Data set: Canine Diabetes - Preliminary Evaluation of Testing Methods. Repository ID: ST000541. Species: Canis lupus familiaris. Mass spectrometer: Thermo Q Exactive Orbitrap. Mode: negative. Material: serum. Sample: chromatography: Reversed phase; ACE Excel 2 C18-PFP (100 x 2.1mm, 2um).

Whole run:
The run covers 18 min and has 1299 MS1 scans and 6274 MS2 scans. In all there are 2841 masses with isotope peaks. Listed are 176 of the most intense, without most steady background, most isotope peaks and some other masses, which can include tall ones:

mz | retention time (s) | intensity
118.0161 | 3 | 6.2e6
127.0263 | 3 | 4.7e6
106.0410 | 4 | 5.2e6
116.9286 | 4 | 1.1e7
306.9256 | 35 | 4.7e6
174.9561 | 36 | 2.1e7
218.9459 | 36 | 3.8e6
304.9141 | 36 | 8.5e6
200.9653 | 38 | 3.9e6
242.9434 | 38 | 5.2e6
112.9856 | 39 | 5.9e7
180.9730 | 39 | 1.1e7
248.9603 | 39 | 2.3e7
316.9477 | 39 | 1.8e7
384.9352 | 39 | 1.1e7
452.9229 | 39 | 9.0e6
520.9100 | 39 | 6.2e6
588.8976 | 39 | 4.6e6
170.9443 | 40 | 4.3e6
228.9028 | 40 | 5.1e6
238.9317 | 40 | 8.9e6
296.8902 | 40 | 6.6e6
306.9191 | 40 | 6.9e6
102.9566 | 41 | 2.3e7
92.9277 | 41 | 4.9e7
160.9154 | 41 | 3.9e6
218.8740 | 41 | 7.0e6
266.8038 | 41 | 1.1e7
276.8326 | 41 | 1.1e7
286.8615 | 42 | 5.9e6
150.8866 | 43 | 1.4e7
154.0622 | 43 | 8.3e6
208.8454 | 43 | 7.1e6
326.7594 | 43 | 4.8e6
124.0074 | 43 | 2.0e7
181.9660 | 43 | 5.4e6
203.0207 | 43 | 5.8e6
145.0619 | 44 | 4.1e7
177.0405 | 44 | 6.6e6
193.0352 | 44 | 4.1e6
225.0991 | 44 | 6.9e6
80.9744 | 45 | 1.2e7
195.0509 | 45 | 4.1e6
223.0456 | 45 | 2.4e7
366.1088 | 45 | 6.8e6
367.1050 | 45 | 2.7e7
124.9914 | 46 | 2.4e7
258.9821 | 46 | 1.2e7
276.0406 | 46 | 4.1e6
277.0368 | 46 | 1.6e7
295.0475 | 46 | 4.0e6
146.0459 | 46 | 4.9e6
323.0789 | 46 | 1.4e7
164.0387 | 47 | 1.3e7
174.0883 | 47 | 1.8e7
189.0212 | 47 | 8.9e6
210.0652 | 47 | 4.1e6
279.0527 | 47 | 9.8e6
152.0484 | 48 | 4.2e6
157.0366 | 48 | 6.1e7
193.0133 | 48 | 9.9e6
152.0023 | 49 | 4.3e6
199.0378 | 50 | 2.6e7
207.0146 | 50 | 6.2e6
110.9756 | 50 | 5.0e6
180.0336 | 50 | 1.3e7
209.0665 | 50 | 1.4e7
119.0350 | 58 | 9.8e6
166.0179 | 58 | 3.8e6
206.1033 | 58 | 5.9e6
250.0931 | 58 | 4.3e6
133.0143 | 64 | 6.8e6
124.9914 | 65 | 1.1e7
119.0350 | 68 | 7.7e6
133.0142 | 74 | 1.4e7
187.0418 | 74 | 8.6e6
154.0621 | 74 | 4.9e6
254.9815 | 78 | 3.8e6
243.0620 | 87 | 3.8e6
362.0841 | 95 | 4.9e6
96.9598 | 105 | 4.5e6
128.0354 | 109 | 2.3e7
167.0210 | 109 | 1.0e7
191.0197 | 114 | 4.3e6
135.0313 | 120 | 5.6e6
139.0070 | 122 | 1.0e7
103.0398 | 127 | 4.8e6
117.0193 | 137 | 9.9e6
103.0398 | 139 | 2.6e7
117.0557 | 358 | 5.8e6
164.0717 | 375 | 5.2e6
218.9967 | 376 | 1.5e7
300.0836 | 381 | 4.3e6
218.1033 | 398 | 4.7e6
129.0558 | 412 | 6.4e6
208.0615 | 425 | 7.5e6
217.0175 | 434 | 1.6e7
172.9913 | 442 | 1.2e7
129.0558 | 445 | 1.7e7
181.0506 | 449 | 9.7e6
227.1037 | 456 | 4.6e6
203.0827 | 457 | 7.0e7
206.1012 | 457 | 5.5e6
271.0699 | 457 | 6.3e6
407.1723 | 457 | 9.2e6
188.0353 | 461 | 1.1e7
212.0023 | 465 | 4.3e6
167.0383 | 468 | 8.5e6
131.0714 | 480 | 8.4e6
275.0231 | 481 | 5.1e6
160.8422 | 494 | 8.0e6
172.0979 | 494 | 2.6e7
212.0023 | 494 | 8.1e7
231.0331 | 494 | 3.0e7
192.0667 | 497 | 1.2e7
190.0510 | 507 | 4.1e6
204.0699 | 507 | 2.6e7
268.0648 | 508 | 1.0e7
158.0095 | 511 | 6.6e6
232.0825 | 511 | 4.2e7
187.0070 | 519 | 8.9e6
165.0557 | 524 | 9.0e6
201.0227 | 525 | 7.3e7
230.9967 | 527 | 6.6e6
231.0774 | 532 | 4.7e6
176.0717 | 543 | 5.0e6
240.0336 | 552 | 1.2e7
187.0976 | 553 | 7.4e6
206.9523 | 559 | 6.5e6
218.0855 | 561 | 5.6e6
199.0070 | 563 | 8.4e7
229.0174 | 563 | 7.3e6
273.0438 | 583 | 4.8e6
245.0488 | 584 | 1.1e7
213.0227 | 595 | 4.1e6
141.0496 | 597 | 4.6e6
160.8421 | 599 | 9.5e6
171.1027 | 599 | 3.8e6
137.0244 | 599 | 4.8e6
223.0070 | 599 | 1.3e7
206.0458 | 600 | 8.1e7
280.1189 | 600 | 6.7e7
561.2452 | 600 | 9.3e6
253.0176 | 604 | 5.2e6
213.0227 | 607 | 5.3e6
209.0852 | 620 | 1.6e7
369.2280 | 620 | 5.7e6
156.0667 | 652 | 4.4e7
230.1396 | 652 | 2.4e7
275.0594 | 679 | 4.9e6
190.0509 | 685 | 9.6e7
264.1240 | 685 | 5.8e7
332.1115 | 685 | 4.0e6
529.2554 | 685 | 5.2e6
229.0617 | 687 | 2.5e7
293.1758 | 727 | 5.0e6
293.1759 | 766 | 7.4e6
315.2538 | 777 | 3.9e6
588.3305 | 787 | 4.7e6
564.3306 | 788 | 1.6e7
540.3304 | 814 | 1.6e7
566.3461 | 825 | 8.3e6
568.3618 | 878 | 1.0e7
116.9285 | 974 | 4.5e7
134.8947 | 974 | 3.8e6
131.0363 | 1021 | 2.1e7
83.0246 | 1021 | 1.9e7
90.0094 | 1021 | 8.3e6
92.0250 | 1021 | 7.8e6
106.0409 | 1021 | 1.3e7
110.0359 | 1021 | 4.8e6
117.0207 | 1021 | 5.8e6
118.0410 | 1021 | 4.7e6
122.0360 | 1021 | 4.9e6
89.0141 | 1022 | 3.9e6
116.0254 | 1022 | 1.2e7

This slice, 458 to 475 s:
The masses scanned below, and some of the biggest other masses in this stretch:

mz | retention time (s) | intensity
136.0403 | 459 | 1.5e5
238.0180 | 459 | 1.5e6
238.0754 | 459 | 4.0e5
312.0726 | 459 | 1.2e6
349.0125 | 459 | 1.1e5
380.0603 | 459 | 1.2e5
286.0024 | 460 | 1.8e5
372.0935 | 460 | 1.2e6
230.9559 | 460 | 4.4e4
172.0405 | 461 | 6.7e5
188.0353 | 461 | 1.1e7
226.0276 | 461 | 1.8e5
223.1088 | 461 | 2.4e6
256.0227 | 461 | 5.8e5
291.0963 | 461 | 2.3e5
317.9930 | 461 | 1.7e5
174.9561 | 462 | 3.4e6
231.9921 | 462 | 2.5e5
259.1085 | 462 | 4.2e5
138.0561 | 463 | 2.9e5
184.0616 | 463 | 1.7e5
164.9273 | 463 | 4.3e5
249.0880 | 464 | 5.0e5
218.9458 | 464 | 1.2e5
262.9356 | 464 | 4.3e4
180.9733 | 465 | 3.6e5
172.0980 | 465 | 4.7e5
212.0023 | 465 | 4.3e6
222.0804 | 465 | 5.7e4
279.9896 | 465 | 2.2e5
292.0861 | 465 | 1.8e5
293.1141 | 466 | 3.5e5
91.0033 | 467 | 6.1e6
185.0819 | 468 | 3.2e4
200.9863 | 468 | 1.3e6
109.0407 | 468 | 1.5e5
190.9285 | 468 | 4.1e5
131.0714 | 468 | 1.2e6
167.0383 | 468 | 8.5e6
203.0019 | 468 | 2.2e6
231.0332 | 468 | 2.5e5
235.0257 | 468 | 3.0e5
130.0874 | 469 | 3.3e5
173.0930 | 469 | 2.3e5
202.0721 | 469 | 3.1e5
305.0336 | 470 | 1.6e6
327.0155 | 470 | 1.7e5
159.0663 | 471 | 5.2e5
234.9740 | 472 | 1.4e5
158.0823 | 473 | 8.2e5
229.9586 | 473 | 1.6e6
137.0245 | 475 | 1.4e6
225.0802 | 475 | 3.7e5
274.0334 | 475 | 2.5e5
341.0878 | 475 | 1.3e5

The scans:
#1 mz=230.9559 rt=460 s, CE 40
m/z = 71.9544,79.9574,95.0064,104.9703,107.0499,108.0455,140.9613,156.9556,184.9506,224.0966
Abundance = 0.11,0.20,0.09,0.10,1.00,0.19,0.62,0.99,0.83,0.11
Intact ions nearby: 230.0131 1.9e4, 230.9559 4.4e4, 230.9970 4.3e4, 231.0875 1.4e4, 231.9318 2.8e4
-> Reads as inorganic or metal-containing ion. (p = 0.80) The spectrum may be mixed.

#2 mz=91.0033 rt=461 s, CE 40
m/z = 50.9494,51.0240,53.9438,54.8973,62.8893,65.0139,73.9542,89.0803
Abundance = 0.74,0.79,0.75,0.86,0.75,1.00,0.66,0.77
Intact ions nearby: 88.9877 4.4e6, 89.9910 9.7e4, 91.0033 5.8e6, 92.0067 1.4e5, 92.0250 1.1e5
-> Reads as inorganic or metal-containing ion. (p = 0.65)

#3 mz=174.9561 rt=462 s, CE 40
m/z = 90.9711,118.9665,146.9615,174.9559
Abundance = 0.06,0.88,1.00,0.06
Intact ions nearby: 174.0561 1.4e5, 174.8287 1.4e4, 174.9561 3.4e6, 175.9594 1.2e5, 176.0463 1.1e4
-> Likely calcium adduct ion: CaC3H3O6-. (p = 0.89)

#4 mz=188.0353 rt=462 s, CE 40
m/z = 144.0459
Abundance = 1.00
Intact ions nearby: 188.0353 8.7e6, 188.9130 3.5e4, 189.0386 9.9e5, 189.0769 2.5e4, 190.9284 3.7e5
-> Likely formula C10H7NO3 ([M-H]-, ion C10H6NO3-). (p = 0.99).
Annotated peaks:
  144.0459: C9H6NO- (CO2 lost)
Ranked candidates for C10H7NO3 [M-H]-:
  36% Kynurenic acid, O=C(O)c1cc(=O)c2ccccc2[nH]1
  4% 4-oxo-1H-quinoline-3-carboxylic acid, O=C(O)c1cnc2ccccc2c1O
  60% other

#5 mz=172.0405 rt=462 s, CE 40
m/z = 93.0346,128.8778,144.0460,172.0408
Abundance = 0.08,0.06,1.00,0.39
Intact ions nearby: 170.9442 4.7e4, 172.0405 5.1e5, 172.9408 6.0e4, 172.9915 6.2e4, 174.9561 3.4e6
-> Ion formula C10H6NO2-; adduct and structure open. (p = 0.99).
Annotated peaks:
  172.0408: C10H6NO2- (precursor)
  144.0460: C9H6NO- (CO lost)

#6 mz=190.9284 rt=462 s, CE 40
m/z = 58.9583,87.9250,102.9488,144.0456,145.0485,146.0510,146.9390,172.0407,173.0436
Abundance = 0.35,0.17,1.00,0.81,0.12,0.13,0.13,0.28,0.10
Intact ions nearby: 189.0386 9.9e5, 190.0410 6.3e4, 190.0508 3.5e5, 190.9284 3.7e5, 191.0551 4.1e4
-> Reads as inorganic or metal-containing ion. This scan alone may not settle the call. (p = 0.78)

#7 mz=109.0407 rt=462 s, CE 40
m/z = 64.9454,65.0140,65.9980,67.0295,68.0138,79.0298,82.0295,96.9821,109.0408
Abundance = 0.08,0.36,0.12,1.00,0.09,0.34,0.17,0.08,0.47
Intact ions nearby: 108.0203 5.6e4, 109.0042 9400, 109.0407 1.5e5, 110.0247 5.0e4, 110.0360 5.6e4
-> Likely formula C5H6N2O ([M-H]-, ion C5H5N2O-). (p = 0.97).
Annotated peaks:
  109.0408: C5H5N2O- (precursor)
  82.0295: C4H4NO- (HCN lost)
  79.0298: C4H3N2- (CH2O lost)
  68.0138: C3H2NO- (C2H3N lost)
  67.0295: C3H3N2- (C2H2O lost)
  65.9980: C3NO- (C2H5N lost)
  65.0140: C3HN2- (C2H4O lost)
Ranked candidates for C5H6N2O [M-H]-:
  48% N-[(Z)-2-cyanoethenyl]acetamide, CC(=O)NC=CC#N
  8% N-(1-cyanoethenyl)acetamide, C=C(C#N)NC(C)=O
  4% 1-acetylaziridine-2-carbonitrile, CC(=O)N1CC1C#N
  3% 2-(2,5-dihydro-1,2-oxazol-3-yl)acetonitrile, N#CCC1=CCON1
  37% other

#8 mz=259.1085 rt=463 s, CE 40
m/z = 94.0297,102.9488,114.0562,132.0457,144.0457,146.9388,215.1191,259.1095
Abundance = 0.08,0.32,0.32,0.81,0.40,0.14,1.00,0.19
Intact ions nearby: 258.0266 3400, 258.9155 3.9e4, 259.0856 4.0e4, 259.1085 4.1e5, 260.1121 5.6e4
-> Best ion formula, uncertain: C14H15N2O3-. (p = 0.87).
Annotated peaks:
  259.1095: C14H15N2O3- (precursor)
  215.1191: C13H15N2O- (CO2 lost)
  144.0457: C9H6NO- (C5H9NO2 lost)
  132.0457: C8H6NO- (C6H9NO2 lost)
  114.0562: C5H8NO2- (C9H7NO lost)
  94.0297: C5H4NO- (C9H11NO2 lost)

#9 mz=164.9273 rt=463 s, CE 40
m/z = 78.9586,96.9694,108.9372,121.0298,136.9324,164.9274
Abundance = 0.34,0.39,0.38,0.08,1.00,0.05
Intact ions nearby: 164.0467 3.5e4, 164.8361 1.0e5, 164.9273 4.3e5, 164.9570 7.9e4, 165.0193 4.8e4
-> Reads as inorganic or metal-containing ion. (p = 0.80)

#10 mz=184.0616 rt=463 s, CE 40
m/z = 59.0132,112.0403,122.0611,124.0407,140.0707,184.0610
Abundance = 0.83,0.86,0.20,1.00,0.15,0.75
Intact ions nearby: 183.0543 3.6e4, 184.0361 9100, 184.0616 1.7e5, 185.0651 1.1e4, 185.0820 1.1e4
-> Ion formula C8H10NO4-; adduct and structure open. (p = 1.00).
Annotated peaks:
  184.0610: C8H10NO4- (precursor)
  124.0407: C6H6NO2- (C2H4O2 lost)
  122.0611: C7H8NO- (CH2O3 lost)
  112.0403: C5H6NO2- (C3H4O2 lost)
  59.0132: C2H3O2- (C6H7NO2 lost)

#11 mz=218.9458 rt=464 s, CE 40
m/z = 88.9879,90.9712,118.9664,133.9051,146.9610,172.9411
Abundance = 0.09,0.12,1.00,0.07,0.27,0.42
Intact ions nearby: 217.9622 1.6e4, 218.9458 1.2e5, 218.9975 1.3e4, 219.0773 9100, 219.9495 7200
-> Reads as inorganic or metal-containing ion. (p = 0.80)

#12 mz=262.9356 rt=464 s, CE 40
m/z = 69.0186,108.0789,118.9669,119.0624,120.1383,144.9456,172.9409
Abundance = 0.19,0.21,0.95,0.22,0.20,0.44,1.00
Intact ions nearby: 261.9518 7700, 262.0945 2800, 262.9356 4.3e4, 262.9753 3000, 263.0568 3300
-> Reads as inorganic or metal-containing ion. (p = 0.80)

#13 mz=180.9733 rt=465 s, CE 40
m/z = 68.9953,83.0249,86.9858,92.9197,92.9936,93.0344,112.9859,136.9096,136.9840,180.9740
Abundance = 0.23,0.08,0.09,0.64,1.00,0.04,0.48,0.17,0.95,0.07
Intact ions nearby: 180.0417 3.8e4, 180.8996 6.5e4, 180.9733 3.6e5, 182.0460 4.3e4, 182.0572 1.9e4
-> Reads as inorganic or metal-containing ion. (p = 0.80)

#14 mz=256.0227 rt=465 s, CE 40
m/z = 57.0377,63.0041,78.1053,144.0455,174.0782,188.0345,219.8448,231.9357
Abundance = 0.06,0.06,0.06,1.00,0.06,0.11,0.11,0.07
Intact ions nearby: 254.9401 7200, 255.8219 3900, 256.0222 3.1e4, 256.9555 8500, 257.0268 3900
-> Elutes with scan 4, and the two masses fit one molecule, C10H7NO3, as [M-H]- there and [M-H+HCOONa]- here. So this ion is probably C11H7NNaO5-.
Annotated peaks:
  188.0345: C10H6NO3- (CHNaO2 lost)
  144.0455: C9H6NO- (C2HNaO4 lost)

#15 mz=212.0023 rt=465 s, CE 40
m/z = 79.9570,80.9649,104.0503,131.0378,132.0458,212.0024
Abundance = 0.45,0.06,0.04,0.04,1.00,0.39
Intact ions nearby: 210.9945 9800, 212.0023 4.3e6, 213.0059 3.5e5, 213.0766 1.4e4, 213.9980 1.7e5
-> Ion formula C8H6NO4S-; adduct and structure open. (p = 0.92).
Annotated peaks:
  212.0024: C8H6NO4S- (precursor)
  132.0458: C8H6NO- (SO3 lost)
  104.0503: C7H6N- (CO4S lost)
  80.9649: HO3S- (C8H5NO lost)

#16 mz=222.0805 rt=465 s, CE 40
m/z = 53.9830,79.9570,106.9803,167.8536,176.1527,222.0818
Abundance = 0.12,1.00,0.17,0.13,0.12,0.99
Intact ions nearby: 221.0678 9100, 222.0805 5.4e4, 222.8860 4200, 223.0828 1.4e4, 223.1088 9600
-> No formula scored well. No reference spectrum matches.

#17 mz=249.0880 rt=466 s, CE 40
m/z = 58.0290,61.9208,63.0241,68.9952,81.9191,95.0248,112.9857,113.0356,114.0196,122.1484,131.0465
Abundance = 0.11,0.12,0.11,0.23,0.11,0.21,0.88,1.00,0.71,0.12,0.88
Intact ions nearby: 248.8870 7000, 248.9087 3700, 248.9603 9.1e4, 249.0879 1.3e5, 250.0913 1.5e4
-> Ion formula C12H13N2O4-; adduct and structure open. (p = 1.00). Class: Carboxylic acids and derivatives.
Annotated peaks:
  131.0465: C4H7N2O3- (C8H6O lost)
  114.0196: C4H4NO3- (C8H9NO lost)
  113.0356: C4H5N2O2- (C8H8O2 lost)
  95.0248: C4H3N2O- (C8H10O3 lost)
  63.0241: C5H3- (C7H10N2O4 lost)
  58.0290: C2H4NO- (C10H9NO3 lost)

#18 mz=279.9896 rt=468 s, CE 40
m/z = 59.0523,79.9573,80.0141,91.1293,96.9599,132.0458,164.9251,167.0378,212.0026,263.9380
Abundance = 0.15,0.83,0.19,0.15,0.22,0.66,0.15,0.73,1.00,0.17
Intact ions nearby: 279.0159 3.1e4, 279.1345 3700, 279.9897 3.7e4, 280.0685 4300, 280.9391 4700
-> [M-H+HCOONa]- of C8H7NO4S; a weak lead is Indoxyl sulfate, O=S(=O)(O)Oc1c[nH]c2ccccc12 or something close to it. This ion alone may not settle the call. (p = 0.53).
Annotated peaks:
  212.0026: C8H6NO4S- (CHNaO2 lost)
  132.0458: C8H6NO- (CHNaO5S lost)
  96.9599: HO4S- (C9H6NNaO2 lost)
  80.0141: C4H2NO- (C5H5NaO5S lost)

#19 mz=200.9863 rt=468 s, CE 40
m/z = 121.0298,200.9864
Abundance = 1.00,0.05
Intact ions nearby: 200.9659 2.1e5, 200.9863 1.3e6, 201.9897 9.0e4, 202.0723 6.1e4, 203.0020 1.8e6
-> Likely formula C7H6O5S ([M-H]-, ion C7H5O5S-). (p = 0.99).
Annotated peaks:
  200.9864: C7H5O5S- (precursor)
  121.0298: C7H5O2- (SO3 lost)
Ranked candidates for C7H6O5S [M-H]-:
  13% benzoic acid sulfate, O=C(OS(=O)(=O)O)c1ccccc1
  4% O=Cc1cccc(OS(=O)(=O)O)c1
  83% other

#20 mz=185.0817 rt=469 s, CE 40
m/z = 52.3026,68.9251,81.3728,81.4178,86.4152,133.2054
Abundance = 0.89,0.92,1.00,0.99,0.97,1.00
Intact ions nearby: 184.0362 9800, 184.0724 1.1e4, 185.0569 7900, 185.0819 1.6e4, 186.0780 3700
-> Best ion formula, uncertain: C9H13O4-. This scan alone may not settle the call. Some main peaks are unassigned, so the spectrum may be mixed.

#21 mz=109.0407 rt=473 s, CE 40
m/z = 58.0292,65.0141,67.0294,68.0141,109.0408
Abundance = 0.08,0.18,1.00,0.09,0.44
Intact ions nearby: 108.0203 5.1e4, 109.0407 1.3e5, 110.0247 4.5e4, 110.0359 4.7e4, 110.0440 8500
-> Likely formula C5H6N2O ([M-H]-, ion C5H5N2O-). (p = 0.98).
Annotated peaks:
  109.0408: C5H5N2O- (precursor)
  68.0141: C3H2NO- (C2H3N lost)
  67.0294: C3H3N2- (C2H2O lost)
  65.0141: C3HN2- (C2H4O lost)
Ranked candidates for C5H6N2O [M-H]-:
  8% 1-Acetylimidazole, CC(=O)n1ccnc1
  7% 1-(2H-imidazol-2-yl)ethanone, CC(=O)C1N=CC=N1
  5% N-[(Z)-2-cyanoethenyl]acetamide, CC(=O)NC=CC#N
  4% 1-(1H-pyrazol-5-yl)ethanone, CC(=O)c1ccn[nH]1
  4% 1-(1H-imidazol-5-yl)ethenol, C=C(O)c1cnc[nH]1
  72% other

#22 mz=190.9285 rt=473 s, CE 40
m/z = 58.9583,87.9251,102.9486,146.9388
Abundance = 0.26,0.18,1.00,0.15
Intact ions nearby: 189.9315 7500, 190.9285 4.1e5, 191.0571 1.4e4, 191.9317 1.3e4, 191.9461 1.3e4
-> Reads as inorganic or metal-containing ion. (p = 0.80)

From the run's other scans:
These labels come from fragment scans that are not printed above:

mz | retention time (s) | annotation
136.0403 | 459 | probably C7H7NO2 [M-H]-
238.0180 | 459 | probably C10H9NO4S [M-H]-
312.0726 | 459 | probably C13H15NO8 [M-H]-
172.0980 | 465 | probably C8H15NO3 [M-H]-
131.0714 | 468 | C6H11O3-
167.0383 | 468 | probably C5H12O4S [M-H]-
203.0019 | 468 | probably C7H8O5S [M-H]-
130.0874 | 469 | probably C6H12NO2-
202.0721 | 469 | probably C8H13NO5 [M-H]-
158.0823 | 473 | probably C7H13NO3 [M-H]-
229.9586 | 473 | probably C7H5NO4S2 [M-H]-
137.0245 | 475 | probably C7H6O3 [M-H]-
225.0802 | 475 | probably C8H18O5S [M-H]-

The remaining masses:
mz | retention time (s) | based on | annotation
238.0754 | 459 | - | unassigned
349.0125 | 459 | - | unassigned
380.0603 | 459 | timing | probably [M-H+HCOONa]- of the molecule that gives 312.0726 (C13H15NO8)
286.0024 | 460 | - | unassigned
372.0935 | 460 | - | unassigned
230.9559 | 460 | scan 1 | probably an inorganic or metal-containing ion
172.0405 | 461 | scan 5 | C10H6NO2-
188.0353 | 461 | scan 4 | probably C10H7NO3 [M-H]-
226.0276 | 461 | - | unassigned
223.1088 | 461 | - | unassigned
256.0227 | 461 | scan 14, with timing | probably [M-H+HCOONa]- of the molecule that gives 188.0353 (C10H7NO3)
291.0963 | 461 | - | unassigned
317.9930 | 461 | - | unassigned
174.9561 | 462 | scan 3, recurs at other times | probably a calcium adduct ion (perhaps background, or a peak's tail)
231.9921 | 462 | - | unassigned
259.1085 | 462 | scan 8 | tentatively C14H15N2O3-
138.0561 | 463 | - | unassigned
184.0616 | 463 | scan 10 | C8H10NO4-
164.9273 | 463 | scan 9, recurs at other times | probably an inorganic or metal-containing ion (perhaps background, or a peak's tail)
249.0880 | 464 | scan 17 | C12H13N2O4-
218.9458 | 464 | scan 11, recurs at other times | probably an inorganic or metal-containing ion (perhaps background, or a peak's tail)
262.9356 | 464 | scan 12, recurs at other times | probably an inorganic or metal-containing ion (perhaps background, or a peak's tail)
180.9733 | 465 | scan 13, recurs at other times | probably an inorganic or metal-containing ion (perhaps background, or a peak's tail)
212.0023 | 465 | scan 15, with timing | probably [M-H]- of the molecule that gives 279.9896 (tentatively Indoxyl sulfate or an isomer)
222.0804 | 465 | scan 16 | unassigned
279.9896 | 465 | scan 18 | tentatively Indoxyl sulfate or an isomer, C8H7NO4S [M-H+HCOONa]-
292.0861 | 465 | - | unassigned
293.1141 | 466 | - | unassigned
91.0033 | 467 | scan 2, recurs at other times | probably an inorganic or metal-containing ion (perhaps background, or a peak's tail)
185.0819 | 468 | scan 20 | tentatively C9H13O4- (the spectrum may be mixed)
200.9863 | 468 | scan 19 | probably C7H6O5S [M-H]-
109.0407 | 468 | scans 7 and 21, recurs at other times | probably C5H6N2O [M-H]- (perhaps background, or a peak's tail)
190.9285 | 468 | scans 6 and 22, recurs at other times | probably an inorganic or metal-containing ion (perhaps background, or a peak's tail)
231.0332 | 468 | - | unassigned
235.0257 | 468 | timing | probably [M-H+HCOONa]- of the molecule that gives 167.0383 (C5H12O4S)
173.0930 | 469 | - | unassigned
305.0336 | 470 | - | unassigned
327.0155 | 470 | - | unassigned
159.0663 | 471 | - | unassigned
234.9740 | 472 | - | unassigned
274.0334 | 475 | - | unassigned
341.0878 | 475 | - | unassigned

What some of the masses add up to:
- At 459 s, 2 masses probably come from one molecule, C13H15NO8: 312.0726 [M-H]- and 380.0603 [M-H+HCOONa]-.
- At 461 s, 2 masses probably come from one molecule, C10H7NO3: 188.0353 [M-H]- and 256.0227 [M-H+HCOONa]-.
- At 465 s, 2 masses probably come from one molecule, tentatively Indoxyl sulfate or an isomer (C8H7NO4S): 279.9896 [M-H+HCOONa]- and 212.0023 [M-H]-.
- At 468 s, 2 masses probably come from one molecule, C5H12O4S: 167.0383 [M-H]- and 235.0257 [M-H+HCOONa]-.